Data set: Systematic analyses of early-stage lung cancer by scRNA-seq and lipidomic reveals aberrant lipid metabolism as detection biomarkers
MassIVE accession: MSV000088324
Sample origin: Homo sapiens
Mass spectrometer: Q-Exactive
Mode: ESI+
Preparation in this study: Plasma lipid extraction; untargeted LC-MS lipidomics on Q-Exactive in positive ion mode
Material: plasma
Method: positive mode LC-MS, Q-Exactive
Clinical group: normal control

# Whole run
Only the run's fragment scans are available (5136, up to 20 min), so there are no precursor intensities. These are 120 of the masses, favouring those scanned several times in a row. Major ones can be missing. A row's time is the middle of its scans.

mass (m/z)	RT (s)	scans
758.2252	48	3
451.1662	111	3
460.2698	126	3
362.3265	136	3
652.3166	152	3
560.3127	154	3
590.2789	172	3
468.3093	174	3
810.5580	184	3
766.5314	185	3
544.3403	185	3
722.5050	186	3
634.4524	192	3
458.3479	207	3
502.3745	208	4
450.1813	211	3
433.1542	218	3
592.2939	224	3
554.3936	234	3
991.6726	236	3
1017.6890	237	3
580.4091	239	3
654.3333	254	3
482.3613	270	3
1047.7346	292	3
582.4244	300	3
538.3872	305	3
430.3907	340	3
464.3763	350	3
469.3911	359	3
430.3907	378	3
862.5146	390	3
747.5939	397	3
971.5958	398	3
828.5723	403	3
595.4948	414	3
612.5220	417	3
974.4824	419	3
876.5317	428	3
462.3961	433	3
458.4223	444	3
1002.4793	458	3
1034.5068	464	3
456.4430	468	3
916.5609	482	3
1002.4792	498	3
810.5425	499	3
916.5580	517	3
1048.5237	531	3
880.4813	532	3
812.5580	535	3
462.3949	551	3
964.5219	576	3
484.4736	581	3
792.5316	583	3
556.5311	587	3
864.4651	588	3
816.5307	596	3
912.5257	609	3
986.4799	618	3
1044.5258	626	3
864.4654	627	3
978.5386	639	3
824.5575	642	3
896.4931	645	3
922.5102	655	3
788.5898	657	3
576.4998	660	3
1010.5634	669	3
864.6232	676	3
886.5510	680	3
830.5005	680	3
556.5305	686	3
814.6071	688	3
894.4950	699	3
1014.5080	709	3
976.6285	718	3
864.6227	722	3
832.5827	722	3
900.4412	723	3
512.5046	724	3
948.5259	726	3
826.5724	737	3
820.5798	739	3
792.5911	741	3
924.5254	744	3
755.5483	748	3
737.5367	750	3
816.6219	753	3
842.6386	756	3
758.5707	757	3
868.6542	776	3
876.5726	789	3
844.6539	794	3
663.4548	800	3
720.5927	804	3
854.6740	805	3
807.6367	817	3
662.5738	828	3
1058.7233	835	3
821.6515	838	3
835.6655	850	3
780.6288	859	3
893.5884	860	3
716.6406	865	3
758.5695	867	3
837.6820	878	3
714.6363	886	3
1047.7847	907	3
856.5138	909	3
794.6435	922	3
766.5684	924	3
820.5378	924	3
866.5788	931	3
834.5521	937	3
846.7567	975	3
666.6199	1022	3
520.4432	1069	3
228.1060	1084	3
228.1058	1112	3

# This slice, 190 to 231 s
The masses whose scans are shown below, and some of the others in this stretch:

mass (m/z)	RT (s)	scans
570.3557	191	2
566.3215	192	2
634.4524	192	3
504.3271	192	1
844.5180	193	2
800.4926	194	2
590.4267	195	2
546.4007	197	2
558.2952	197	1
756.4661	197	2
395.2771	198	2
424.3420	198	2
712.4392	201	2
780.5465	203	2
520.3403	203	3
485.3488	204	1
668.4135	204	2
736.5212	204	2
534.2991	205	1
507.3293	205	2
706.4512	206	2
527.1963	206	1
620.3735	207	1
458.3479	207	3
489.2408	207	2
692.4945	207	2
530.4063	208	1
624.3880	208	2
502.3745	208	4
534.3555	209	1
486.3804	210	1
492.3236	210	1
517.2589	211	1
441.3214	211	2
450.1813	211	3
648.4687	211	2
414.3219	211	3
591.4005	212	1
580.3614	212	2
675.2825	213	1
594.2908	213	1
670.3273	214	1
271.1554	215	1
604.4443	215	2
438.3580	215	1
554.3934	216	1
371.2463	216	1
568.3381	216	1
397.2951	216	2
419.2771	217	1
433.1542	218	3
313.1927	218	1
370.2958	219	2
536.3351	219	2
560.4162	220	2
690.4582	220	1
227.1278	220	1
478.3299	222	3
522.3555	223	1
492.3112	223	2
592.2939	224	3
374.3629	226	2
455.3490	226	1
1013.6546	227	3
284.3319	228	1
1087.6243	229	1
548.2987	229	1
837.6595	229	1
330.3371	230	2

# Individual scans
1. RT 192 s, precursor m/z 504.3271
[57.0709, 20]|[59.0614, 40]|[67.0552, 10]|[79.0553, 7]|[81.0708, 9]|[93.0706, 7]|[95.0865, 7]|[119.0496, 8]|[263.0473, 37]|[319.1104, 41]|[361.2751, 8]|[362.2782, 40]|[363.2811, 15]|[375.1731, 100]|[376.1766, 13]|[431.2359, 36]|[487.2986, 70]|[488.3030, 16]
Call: Low-mass fragments fit 95.0865 C7H11+, 93.0706 C7H9+, 81.0708 C6H9+, 79.0553 C6H7+, 67.0552 C5H7+, 59.0614 C2H7N2+, 57.0709 C4H9+.

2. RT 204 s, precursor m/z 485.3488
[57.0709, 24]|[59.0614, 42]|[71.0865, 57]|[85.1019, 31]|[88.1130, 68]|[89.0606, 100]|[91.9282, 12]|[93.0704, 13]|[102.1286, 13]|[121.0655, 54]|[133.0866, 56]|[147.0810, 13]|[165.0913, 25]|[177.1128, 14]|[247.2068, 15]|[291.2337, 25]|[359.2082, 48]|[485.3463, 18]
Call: [M+H]+ of C27H48O7; a weak lead is CCCCCCC(C)(C)c1ccc(OCCOCCOCCOCCOCCOCCO)cc1 or something close to it.
Ranked candidates for C27H48O7 [M+H]+: CCCCCCC(C)(C)c1ccc(OCCOCCOCCOCCOCCOCCO)cc1 0.14; CCCCCCCCCc1ccc(OCCOCCOCCOCCOCCOCCO)cc1 0.12; none of these 0.74
Annotated peaks: 485.3463: precursor; 359.2082: C18H31O7+; 291.2337: C19H31O2+; 247.2068: C17H27O+; 165.0913: C10H13O2+; 147.0810: C10H11O+; 121.0655: C8H9O+; 93.0704: C7H9+; 85.1019: C6H13+; 71.0865: C5H11+; 57.0709: C4H9+

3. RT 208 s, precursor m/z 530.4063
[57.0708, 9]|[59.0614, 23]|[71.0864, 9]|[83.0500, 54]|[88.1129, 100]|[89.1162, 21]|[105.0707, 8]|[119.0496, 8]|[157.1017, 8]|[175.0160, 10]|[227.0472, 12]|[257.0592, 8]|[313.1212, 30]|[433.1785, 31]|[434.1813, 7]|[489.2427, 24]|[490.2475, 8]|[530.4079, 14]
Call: Best ion formula, uncertain: C29H56NO7+.
Annotated peaks: 530.4079: precursor; 157.1017: C12H13+; 119.0496: C8H7O+; 105.0707: C8H9+; 83.0500: C5H7O+; 71.0864: C5H11+; 57.0708: C4H9+

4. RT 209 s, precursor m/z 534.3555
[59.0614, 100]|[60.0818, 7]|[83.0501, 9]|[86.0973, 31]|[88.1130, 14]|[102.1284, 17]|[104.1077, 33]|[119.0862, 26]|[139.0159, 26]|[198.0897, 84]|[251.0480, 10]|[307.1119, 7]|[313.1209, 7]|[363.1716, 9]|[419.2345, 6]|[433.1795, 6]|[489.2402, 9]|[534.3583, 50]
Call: Best ion formula, uncertain: C27H53NO7P+.
Annotated peaks: 534.3583: precursor; 251.0480: C12H12O4P+; 198.0897: C6H17NO4P+; 139.0159: C3H8O4P+; 119.0862: C9H11+; 104.1077: C5H14NO+; 102.1284: C6H16N+; 88.1130: C5H14N+; 86.0973: C5H12N+; 83.0501: C5H7O+; 60.0818: C3H10N+

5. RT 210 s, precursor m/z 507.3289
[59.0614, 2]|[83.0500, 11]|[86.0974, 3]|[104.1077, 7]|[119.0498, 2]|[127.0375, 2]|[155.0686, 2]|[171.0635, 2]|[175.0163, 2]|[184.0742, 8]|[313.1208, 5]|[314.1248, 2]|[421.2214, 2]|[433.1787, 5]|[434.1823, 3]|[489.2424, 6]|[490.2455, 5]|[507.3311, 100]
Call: Appears at about the same time as scan 2, and together they fit one molecule, C27H48O7, as [M+H]+ there and [M+Na]+ here. Without that clue: Low-mass fragments fit 104.1077 C5H14NO+, 86.0974 C5H12N+, 59.0614 C2H7N2+. Commonly read as 104.1077 (choline), though other structures fit.

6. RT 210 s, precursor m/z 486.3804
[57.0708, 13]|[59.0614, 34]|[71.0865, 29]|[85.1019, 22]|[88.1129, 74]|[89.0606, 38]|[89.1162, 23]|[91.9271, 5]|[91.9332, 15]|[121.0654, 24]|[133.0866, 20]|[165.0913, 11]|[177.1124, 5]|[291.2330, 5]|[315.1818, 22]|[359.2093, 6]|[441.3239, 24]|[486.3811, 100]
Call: Best ion formula, uncertain: C27H52NO6+.
Annotated peaks: 486.3811: precursor; 441.3239: C25H45O6+ loss of C2H7N; 315.1818: C16H27O6+; 165.0913: C10H13O2+; 121.0654: C8H9O+; 85.1019: C6H13+; 71.0865: C5H11+; 57.0708: C4H9+

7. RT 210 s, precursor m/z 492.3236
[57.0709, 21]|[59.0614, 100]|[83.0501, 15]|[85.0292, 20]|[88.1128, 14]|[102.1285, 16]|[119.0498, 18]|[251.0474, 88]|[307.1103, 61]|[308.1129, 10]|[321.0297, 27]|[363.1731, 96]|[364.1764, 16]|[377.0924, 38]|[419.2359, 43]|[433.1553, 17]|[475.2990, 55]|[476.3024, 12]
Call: Likely formula C28H43O4P ([M+NH4]+, ion C28H47NO4P+).
Ranked candidates for C28H43O4P [M+NH4]+: bis(2,4-ditert-butylphenyl) hydrogen phosphate, CC(C)(C)c1ccc(OP(=O)(O)Oc2ccc(C(C)(C)C)cc2C(C)(C)C)c(C(C)(C)C)c1 0.50; bis(3,5-ditert-butylphenyl) hydrogen phosphate, CC(C)(C)c1cc(OP(=O)(O)Oc2cc(C(C)(C)C)cc(C(C)(C)C)c2)cc(C(C)(C)C)c1 0.04; bis(2,6-ditert-butylphenyl) hydrogen phosphate, CC(C)(C)c1cccc(C(C)(C)C)c1OP(=O)(O)Oc1c(C(C)(C)C)cccc1C(C)(C)C 0.04; bis(2,3-ditert-butylphenyl) hydrogen phosphate, CC(C)(C)c1cccc(OP(=O)(O)Oc2cccc(C(C)(C)C)c2C(C)(C)C)c1C(C)(C)C 0.04; none of these 0.38
Annotated peaks: 475.2990: C28H44O4P+ loss of NH3; 419.2359: C24H36O4P+ loss of C4H11N; 363.1731: C20H28O4P+; 307.1103: C16H20O4P+; 251.0474: C12H12O4P+; 119.0498: C8H7O+; 83.0501: C5H7O+; 57.0709: C4H9+

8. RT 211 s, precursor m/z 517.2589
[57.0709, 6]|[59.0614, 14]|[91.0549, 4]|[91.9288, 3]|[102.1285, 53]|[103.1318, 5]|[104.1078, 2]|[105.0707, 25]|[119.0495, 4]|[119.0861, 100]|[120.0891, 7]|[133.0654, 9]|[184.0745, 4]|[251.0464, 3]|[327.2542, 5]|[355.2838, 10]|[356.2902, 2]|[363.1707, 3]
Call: Best ion formula, uncertain: C32H37O6+. This ion alone may not settle the call.
Annotated peaks: 133.0654: C9H9O+; 119.0861: C9H11+; 119.0495: C8H7O+; 105.0707: C8H9+; 57.0709: C4H9+

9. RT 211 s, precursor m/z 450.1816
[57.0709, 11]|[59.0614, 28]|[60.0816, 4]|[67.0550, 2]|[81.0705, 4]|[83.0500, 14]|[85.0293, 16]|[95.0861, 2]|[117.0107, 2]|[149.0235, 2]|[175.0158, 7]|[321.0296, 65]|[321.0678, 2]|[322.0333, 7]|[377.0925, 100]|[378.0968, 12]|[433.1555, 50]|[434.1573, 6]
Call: Losses from the precursor: NH3 to 433.1555. Formula candidates: C28H24N3O3+ 0.74; C20H28N5O5S+ 0.15. Top candidate: [M+H]+ of C28H23N3O3. If C28H24N3O3+: peaks explained: 433.1555 C28H21N2O3+, 377.0925 C24H13N2O3+, 85.0293 C4H5O2+, 83.0500 C5H7O+, 81.0705 C6H9+, 59.0614 C2H7N2+, 57.0709 C4H9+.

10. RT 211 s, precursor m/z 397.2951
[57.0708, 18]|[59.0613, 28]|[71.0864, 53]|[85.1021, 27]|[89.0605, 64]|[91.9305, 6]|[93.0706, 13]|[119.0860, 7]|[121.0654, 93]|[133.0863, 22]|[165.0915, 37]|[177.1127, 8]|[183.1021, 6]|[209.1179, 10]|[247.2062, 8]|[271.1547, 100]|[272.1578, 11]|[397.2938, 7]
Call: Likely formula C23H40O5 ([M+H]+, ion C23H41O5+).
Ranked candidates for C23H40O5 [M+H]+: CCCCCCC(C)(C)c1ccc(OCCOCCOCCOCCO)cc1 0.08; nonoxynol 4, CCCCCCCCCc1ccc(OCCOCCOCCOCCO)cc1 0.07; none of these 0.85
Annotated peaks: 397.2938: precursor; 271.1547: C14H23O5+; 247.2062: C17H27O+; 209.1179: C12H17O3+; 183.1021: C10H15O3+; 165.0915: C10H13O2+; 121.0654: C8H9O+; 119.0860: C9H11+; 93.0706: C7H9+; 85.1021: C6H13+; 71.0864: C5H11+; 57.0708: C4H9+

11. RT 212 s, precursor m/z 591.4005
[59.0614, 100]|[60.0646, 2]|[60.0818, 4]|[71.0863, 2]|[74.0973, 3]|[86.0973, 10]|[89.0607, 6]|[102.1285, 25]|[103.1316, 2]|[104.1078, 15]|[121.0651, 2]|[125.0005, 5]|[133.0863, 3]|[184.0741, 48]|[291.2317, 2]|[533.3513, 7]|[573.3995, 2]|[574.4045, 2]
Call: Low-mass fragments fit 104.1078 C5H14NO+, 102.1285 C6H16N+, 89.0607 C4H9O2+, 86.0973 C5H12N+, 59.0614 C2H7N2+. Commonly read as 104.1078 (choline), though other structures fit. Formula candidates: C33H55N2O7+ 0.23.

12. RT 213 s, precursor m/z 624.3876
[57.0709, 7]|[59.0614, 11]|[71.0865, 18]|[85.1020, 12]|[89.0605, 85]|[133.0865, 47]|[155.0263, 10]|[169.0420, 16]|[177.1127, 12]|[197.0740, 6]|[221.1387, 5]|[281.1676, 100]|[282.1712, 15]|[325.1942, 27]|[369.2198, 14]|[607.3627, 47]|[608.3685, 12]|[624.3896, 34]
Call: Losses from the precursor: NH3 to 607.3627. Low-mass fragments fit 89.0605 C4H9O2+, 85.1020 C6H13+, 71.0865 C5H11+, 59.0614 C2H7N2+, 57.0709 C4H9+. Commonly read as 89.0605 (polyethylene glycol unit), though other structures fit. Formula candidates: C30H59NO10P+ 0.48; C32H54N3O9+ 0.13.

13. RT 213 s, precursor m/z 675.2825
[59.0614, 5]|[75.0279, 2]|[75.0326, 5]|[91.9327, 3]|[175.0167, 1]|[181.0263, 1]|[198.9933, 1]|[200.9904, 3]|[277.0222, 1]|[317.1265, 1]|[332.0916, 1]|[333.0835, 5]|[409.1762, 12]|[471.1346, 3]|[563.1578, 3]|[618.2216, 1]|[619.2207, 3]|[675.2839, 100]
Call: Likely formula C33H50O9P2 ([M+Na]+, ion C33H50NaO9P2+). This ion alone may not settle the call.
Annotated peaks: 675.2839: precursor; 619.2207: C29H42NaO9P2+ loss of C4H8; 563.1578: C25H34NaO9P2+

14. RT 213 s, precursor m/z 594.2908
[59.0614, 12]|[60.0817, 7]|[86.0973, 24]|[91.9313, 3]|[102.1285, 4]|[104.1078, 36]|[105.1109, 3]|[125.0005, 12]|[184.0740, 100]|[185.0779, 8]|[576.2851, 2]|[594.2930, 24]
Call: Low-mass fragments fit 104.1078 C5H14NO+, 86.0973 C5H12N+, 60.0817 C3H10N+, 59.0614 C2H7N2+. Commonly read as 104.1078 (choline), though other structures fit.

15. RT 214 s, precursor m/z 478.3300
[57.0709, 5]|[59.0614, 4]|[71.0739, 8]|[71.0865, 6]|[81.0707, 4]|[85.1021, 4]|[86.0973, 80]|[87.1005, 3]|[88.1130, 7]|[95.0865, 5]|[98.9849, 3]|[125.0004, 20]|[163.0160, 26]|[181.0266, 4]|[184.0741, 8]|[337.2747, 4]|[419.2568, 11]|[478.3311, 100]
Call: Likely the lipid LPC 16:0 (C24H50NO7P, [M+H-H2O]+).
Annotated peaks: 478.3311: precursor; 419.2568: C21H40O6P+ loss of C3H9N; 337.2747: C21H37O3+; 181.0266: C5H10O5P+; 163.0160: C5H8O4P+; 125.0004: C2H6O4P+; 95.0865: C7H11+; 88.1130: C5H14N+; 86.0973: C5H12N+; 85.1021: C6H13+; 81.0707: C6H9+; 71.0865: C5H11+; 57.0709: C4H9+

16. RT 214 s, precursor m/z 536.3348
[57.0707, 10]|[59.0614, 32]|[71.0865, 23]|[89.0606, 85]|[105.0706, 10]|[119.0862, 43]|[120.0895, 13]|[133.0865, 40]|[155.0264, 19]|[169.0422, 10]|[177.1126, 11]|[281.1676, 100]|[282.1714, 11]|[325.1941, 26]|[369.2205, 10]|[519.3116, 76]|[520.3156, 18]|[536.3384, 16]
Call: Losses from the precursor: NH3 to 519.3116. Low-mass fragments fit 119.0862 C9H11+, 105.0706 C8H9+, 89.0606 C4H9O2+, 71.0865 C5H11+, 59.0614 C2H7N2+, 57.0707 C4H9+. Commonly read as 89.0606 (polyethylene glycol unit), though other structures fit.

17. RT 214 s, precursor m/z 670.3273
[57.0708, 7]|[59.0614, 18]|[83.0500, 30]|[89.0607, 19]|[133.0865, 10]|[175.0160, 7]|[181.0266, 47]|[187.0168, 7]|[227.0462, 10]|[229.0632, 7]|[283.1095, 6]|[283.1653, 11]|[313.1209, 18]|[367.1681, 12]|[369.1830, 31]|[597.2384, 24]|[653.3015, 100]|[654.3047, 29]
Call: Comes out with scan 13, and the two masses fit one molecule, C33H50O9P2, as [M+Na]+ there and [M+NH4]+ here. So this ion is probably C33H54NO9P2+.
Annotated peaks: 653.3015: C33H51O9P2+ loss of NH3; 597.2384: C29H43O9P2+ loss of C4H11N; 369.1830: C19H30O5P+; 313.1209: C15H22O5P+; 283.1095: C14H20O4P+; 229.0632: C10H14O4P+; 187.0168: C7H8O4P+; 181.0266: C5H10O5P+; 175.0160: C6H8O4P+; 83.0500: C5H7O+; 57.0708: C4H9+

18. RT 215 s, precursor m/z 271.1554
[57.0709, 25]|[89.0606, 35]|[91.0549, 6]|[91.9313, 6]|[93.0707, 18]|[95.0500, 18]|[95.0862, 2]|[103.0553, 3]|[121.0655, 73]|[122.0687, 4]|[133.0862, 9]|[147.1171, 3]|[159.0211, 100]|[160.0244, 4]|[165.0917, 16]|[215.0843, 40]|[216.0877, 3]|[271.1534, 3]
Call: The ion is C14H23O5+. Class: Phenol ethers.
Annotated peaks: 271.1534: precursor; 165.0917: C10H13O2+; 133.0862: C6H13O3+; 121.0655: C8H9O+; 95.0500: C6H7O+; 93.0707: C7H9+; 91.0549: C7H7+; 89.0606: C4H9O2+; 57.0709: C4H9+

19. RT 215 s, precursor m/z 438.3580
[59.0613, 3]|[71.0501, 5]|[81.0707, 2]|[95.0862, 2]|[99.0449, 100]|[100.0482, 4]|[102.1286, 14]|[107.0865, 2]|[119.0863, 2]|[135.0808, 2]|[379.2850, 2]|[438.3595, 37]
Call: [M]+ of C26H48NO4; a weak lead is CCCCCC=CCC=CCCCCCCCC(=O)OC(CC[N+](C)(C)C)CC(=O)O or something close to it.
Annotated peaks: 438.3595: precursor; 102.1286: C6H16N+; 99.0449: C5H7O2+; 71.0501: C4H7O+

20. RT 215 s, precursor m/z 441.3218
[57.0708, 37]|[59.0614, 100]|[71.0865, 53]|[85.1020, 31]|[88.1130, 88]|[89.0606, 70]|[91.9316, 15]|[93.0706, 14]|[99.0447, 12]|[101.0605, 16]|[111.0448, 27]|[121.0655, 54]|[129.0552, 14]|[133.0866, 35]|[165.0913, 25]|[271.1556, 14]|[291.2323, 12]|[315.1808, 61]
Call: The ion is C25H45O6+.
Annotated peaks: 315.1808: C16H27O6+; 291.2323: C19H31O2+; 271.1556: C14H23O5+; 165.0913: C10H13O2+; 129.0552: C6H9O3+; 121.0655: C8H9O+; 111.0448: C6H7O2+; 101.0605: C5H9O2+; 99.0447: C5H7O2+; 93.0706: C7H9+; 85.1020: C6H13+; 71.0865: C5H11+; 57.0708: C4H9+

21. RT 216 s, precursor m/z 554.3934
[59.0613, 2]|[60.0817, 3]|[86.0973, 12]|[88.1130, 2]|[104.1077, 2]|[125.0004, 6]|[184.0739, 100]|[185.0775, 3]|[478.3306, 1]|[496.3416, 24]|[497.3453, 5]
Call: Likely formula C26H53N2O7P ([M+NH4]+, ion C26H57N3O7P+).
Annotated peaks: 496.3416: C24H51NO7P+ loss of C2H6N2; 125.0004: C2H6O4P+; 86.0973: C5H12N+

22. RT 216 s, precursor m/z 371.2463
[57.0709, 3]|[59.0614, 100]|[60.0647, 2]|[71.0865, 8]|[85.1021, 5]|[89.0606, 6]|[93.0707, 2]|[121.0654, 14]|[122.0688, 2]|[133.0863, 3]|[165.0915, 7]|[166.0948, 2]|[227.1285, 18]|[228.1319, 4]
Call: Low-mass fragments fit 89.0606 C4H9O2+, 71.0865 C5H11+, 59.0614 C2H7N2+.

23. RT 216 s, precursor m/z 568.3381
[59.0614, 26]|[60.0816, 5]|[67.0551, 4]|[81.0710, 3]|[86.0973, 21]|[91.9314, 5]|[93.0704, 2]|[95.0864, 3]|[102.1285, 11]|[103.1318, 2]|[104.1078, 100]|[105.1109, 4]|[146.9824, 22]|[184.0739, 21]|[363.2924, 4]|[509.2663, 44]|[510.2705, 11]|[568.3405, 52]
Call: A weak lead: LPC 20:3, C28H52NO7P, [M+Na]+.
Annotated peaks: 568.3405: precursor; 509.2663: C25H43NaO7P+ loss of C3H9N; 146.9824: C2H5NaO4P+; 104.1078: C5H14NO+; 102.1285: C6H16N+; 86.0973: C5H12N+; 67.0551: C5H7+; 60.0816: C3H10N+

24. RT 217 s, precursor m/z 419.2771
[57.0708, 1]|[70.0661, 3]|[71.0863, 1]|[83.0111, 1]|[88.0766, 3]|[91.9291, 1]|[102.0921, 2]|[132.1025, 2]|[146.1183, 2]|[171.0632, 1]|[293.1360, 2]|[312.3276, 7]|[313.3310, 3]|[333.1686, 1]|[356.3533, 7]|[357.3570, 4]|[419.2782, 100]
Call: Elutes with scan 10, and together they fit one molecule, C23H40O5, as [M+H]+ there and [M+Na]+ here. Going by this scan only: Low-mass fragments fit 88.0766 C4H10NO+, 71.0863 C5H11+, 70.0661 C4H8N+, 57.0708 C4H9+. Commonly read as 70.0661 (proline immonium), though other structures fit.

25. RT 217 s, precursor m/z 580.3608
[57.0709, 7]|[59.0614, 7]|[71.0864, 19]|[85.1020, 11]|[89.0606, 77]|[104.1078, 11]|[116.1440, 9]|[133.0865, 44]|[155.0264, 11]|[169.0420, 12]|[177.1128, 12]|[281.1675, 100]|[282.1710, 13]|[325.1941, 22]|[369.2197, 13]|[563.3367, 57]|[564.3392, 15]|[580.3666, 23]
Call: Best ion formula, uncertain: C29H55ClNO8+.
Ranked candidates for C29H51ClO8 [M+NH4]+: CCCCCCCCCc1ccc(OCCOCCOCCOCCOCCOCCOCCO)c(Cl)c1 (in silico) 0.18; none of these 0.82
Annotated peaks: 580.3666: precursor; 563.3367: C29H52ClO8+ loss of NH3; 281.1675: C17H26ClO+; 169.0420: C9H10ClO+; 155.0264: C8H8ClO+; 85.1020: C6H13+; 71.0864: C5H11+; 57.0709: C4H9+

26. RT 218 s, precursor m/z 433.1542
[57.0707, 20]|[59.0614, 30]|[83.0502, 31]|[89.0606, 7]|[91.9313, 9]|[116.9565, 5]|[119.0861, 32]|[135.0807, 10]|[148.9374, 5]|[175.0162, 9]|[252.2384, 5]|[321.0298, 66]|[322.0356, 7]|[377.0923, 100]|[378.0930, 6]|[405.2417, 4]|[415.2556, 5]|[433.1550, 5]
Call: Losses from the precursor: C4H8 to 377.0923. Low-mass fragments fit 119.0861 C9H11+, 89.0606 C4H9O2+, 59.0614 C2H7N2+, 57.0707 C4H9+. Formula candidates: C20H25N4O5S+ 0.15.

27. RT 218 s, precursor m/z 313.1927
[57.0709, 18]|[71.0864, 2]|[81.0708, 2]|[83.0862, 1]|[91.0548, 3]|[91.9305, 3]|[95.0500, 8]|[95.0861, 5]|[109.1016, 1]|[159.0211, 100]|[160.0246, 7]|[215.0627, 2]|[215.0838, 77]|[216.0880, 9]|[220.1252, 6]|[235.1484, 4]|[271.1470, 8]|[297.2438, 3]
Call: Likely formula C17H29O3P ([M+H]+, ion C17H30O3P+). Class: Benzene and substituted derivatives.
Annotated peaks: 271.1470: C14H24O3P+ loss of C3H6; 235.1484: C11H24O3P+ loss of C6H6; 215.0838: C10H16O3P+ loss of C7H14; 159.0211: C6H8O3P+; 95.0861: C7H11+; 57.0709: C4H9+

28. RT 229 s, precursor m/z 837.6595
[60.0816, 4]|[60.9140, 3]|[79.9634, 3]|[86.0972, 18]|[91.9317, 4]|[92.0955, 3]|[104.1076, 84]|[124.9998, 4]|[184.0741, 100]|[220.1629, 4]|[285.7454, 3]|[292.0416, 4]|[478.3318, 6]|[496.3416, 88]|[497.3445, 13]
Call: Low-mass fragments fit 104.1076 C5H14NO+, 86.0972 C5H12N+. Commonly read as 104.1076 (choline), though other structures fit.

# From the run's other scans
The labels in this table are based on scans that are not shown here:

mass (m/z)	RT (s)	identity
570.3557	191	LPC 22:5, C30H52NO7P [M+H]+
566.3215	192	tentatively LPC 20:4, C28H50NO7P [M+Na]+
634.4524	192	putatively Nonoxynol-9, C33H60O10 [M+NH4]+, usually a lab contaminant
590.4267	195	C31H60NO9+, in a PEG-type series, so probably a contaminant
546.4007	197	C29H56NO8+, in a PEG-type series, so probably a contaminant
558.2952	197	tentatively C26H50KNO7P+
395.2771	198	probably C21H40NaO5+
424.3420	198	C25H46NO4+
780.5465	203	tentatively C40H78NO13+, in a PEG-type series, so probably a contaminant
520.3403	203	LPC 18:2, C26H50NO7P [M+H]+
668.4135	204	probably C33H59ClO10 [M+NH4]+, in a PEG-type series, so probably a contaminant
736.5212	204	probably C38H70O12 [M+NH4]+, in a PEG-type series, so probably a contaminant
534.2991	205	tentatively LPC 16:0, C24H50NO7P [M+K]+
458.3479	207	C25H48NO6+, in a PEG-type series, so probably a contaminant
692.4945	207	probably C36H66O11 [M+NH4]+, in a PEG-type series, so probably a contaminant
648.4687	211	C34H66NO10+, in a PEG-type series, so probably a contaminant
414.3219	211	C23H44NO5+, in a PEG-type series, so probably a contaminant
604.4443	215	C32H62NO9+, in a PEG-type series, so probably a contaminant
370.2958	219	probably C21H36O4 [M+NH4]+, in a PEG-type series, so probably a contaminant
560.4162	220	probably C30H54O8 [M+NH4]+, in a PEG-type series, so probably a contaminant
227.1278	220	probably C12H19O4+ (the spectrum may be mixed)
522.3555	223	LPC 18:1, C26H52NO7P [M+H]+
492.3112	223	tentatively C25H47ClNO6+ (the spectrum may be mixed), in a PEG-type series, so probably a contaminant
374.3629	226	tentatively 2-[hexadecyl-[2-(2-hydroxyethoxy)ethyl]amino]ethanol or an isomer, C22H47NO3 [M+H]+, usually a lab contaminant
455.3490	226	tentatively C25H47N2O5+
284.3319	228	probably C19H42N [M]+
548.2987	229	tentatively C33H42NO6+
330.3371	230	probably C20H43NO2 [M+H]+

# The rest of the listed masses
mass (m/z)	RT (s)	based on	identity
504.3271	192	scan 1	unknown
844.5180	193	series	probably a PEG-type polymer or detergent, one of a series with steps of C2H4O
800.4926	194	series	probably a PEG-type polymer or detergent, one of a series with steps of C2H4O
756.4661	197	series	probably a PEG-type polymer or detergent, one of a series with steps of C2H4O
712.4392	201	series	probably a PEG-type polymer or detergent, one of a series with steps of C2H4O
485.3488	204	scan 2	tentatively CCCCCCC(C)(C)c1ccc(OCCOCCOCCOCCOCCOCCO)cc1 or an isomer, C27H48O7 [M+H]+, usually a lab contaminant
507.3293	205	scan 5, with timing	probably [M+Na]+ of the molecule that gives 485.3488 (tentatively CCCCCCC(C)(C)c1ccc(OCCOCCOCCOCCOCCOCCO)cc1 or an isomer), usually a lab contaminant
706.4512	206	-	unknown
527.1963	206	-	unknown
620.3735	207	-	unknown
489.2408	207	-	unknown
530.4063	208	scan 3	tentatively C29H56NO7+
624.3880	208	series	probably a PEG-type polymer or detergent, one of a series with steps of C2H4O
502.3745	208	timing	probably [M+NH4]+ of the molecule that gives 485.3488 (tentatively CCCCCCC(C)(C)c1ccc(OCCOCCOCCOCCOCCOCCO)cc1 or an isomer), usually a lab contaminant
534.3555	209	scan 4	tentatively C27H53NO7P+
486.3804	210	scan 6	tentatively C27H52NO6+
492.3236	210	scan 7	probably C28H43O4P [M+NH4]+
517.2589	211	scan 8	tentatively C32H37O6+
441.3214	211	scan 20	C25H45O6+
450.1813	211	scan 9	unknown
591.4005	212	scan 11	unknown
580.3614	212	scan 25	tentatively C29H55ClNO8+, in a PEG-type series, so probably a contaminant
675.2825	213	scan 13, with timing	probably [M+Na]+ of the molecule that gives 670.3273 (C33H50O9P2)
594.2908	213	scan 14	unknown
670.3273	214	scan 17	probably C33H50O9P2 [M+NH4]+
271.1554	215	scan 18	C14H23O5+
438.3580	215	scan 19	tentatively CCCCCC=CCC=CCCCCCCCC(=O)OC(CC[N+](C)(C)C)CC(=O)O or an isomer, C26H48NO4 [M]+
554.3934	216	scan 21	probably C26H53N2O7P [M+NH4]+
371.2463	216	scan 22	unknown
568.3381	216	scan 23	tentatively LPC 20:3, C28H52NO7P [M+Na]+
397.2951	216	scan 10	probably C23H40O5 [M+H]+
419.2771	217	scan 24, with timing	probably [M+Na]+ of the molecule that gives 397.2951 (C23H40O5)
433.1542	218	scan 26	unknown
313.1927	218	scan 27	probably C17H29O3P [M+H]+
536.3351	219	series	probably a PEG-type polymer or detergent, one of a series with steps of C2H4O
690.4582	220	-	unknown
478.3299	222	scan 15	likely LPC 16:0, C24H50NO7P [M+H-H2O]+
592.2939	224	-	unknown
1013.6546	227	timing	probably [2M+Na]+ of the molecule that gives 478.3299 (likely LPC 16:0)
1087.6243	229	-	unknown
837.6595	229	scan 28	unknown

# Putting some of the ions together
- At 204 s, 3 masses probably come from one molecule, tentatively CCCCCCC(C)(C)c1ccc(OCCOCCOCCOCCOCCOCCO)cc1 or an isomer (C27H48O7), usually a lab contaminant: 485.3488 [M+H]+, 507.3293 [M+Na]+ and 502.3745 [M+NH4]+.
- At 214 s, 2 masses probably come from one molecule, C33H50O9P2: 670.3273 [M+NH4]+ and 675.2825 [M+Na]+.
- At 216 s, 2 masses probably come from one molecule, C23H40O5: 397.2951 [M+H]+ and 419.2771 [M+Na]+.
- At 222 s, 2 masses probably come from one molecule, likely LPC 16:0 (C24H50NO7P): 478.3299 [M+H-H2O]+ and 1013.6546 [2M+Na]+.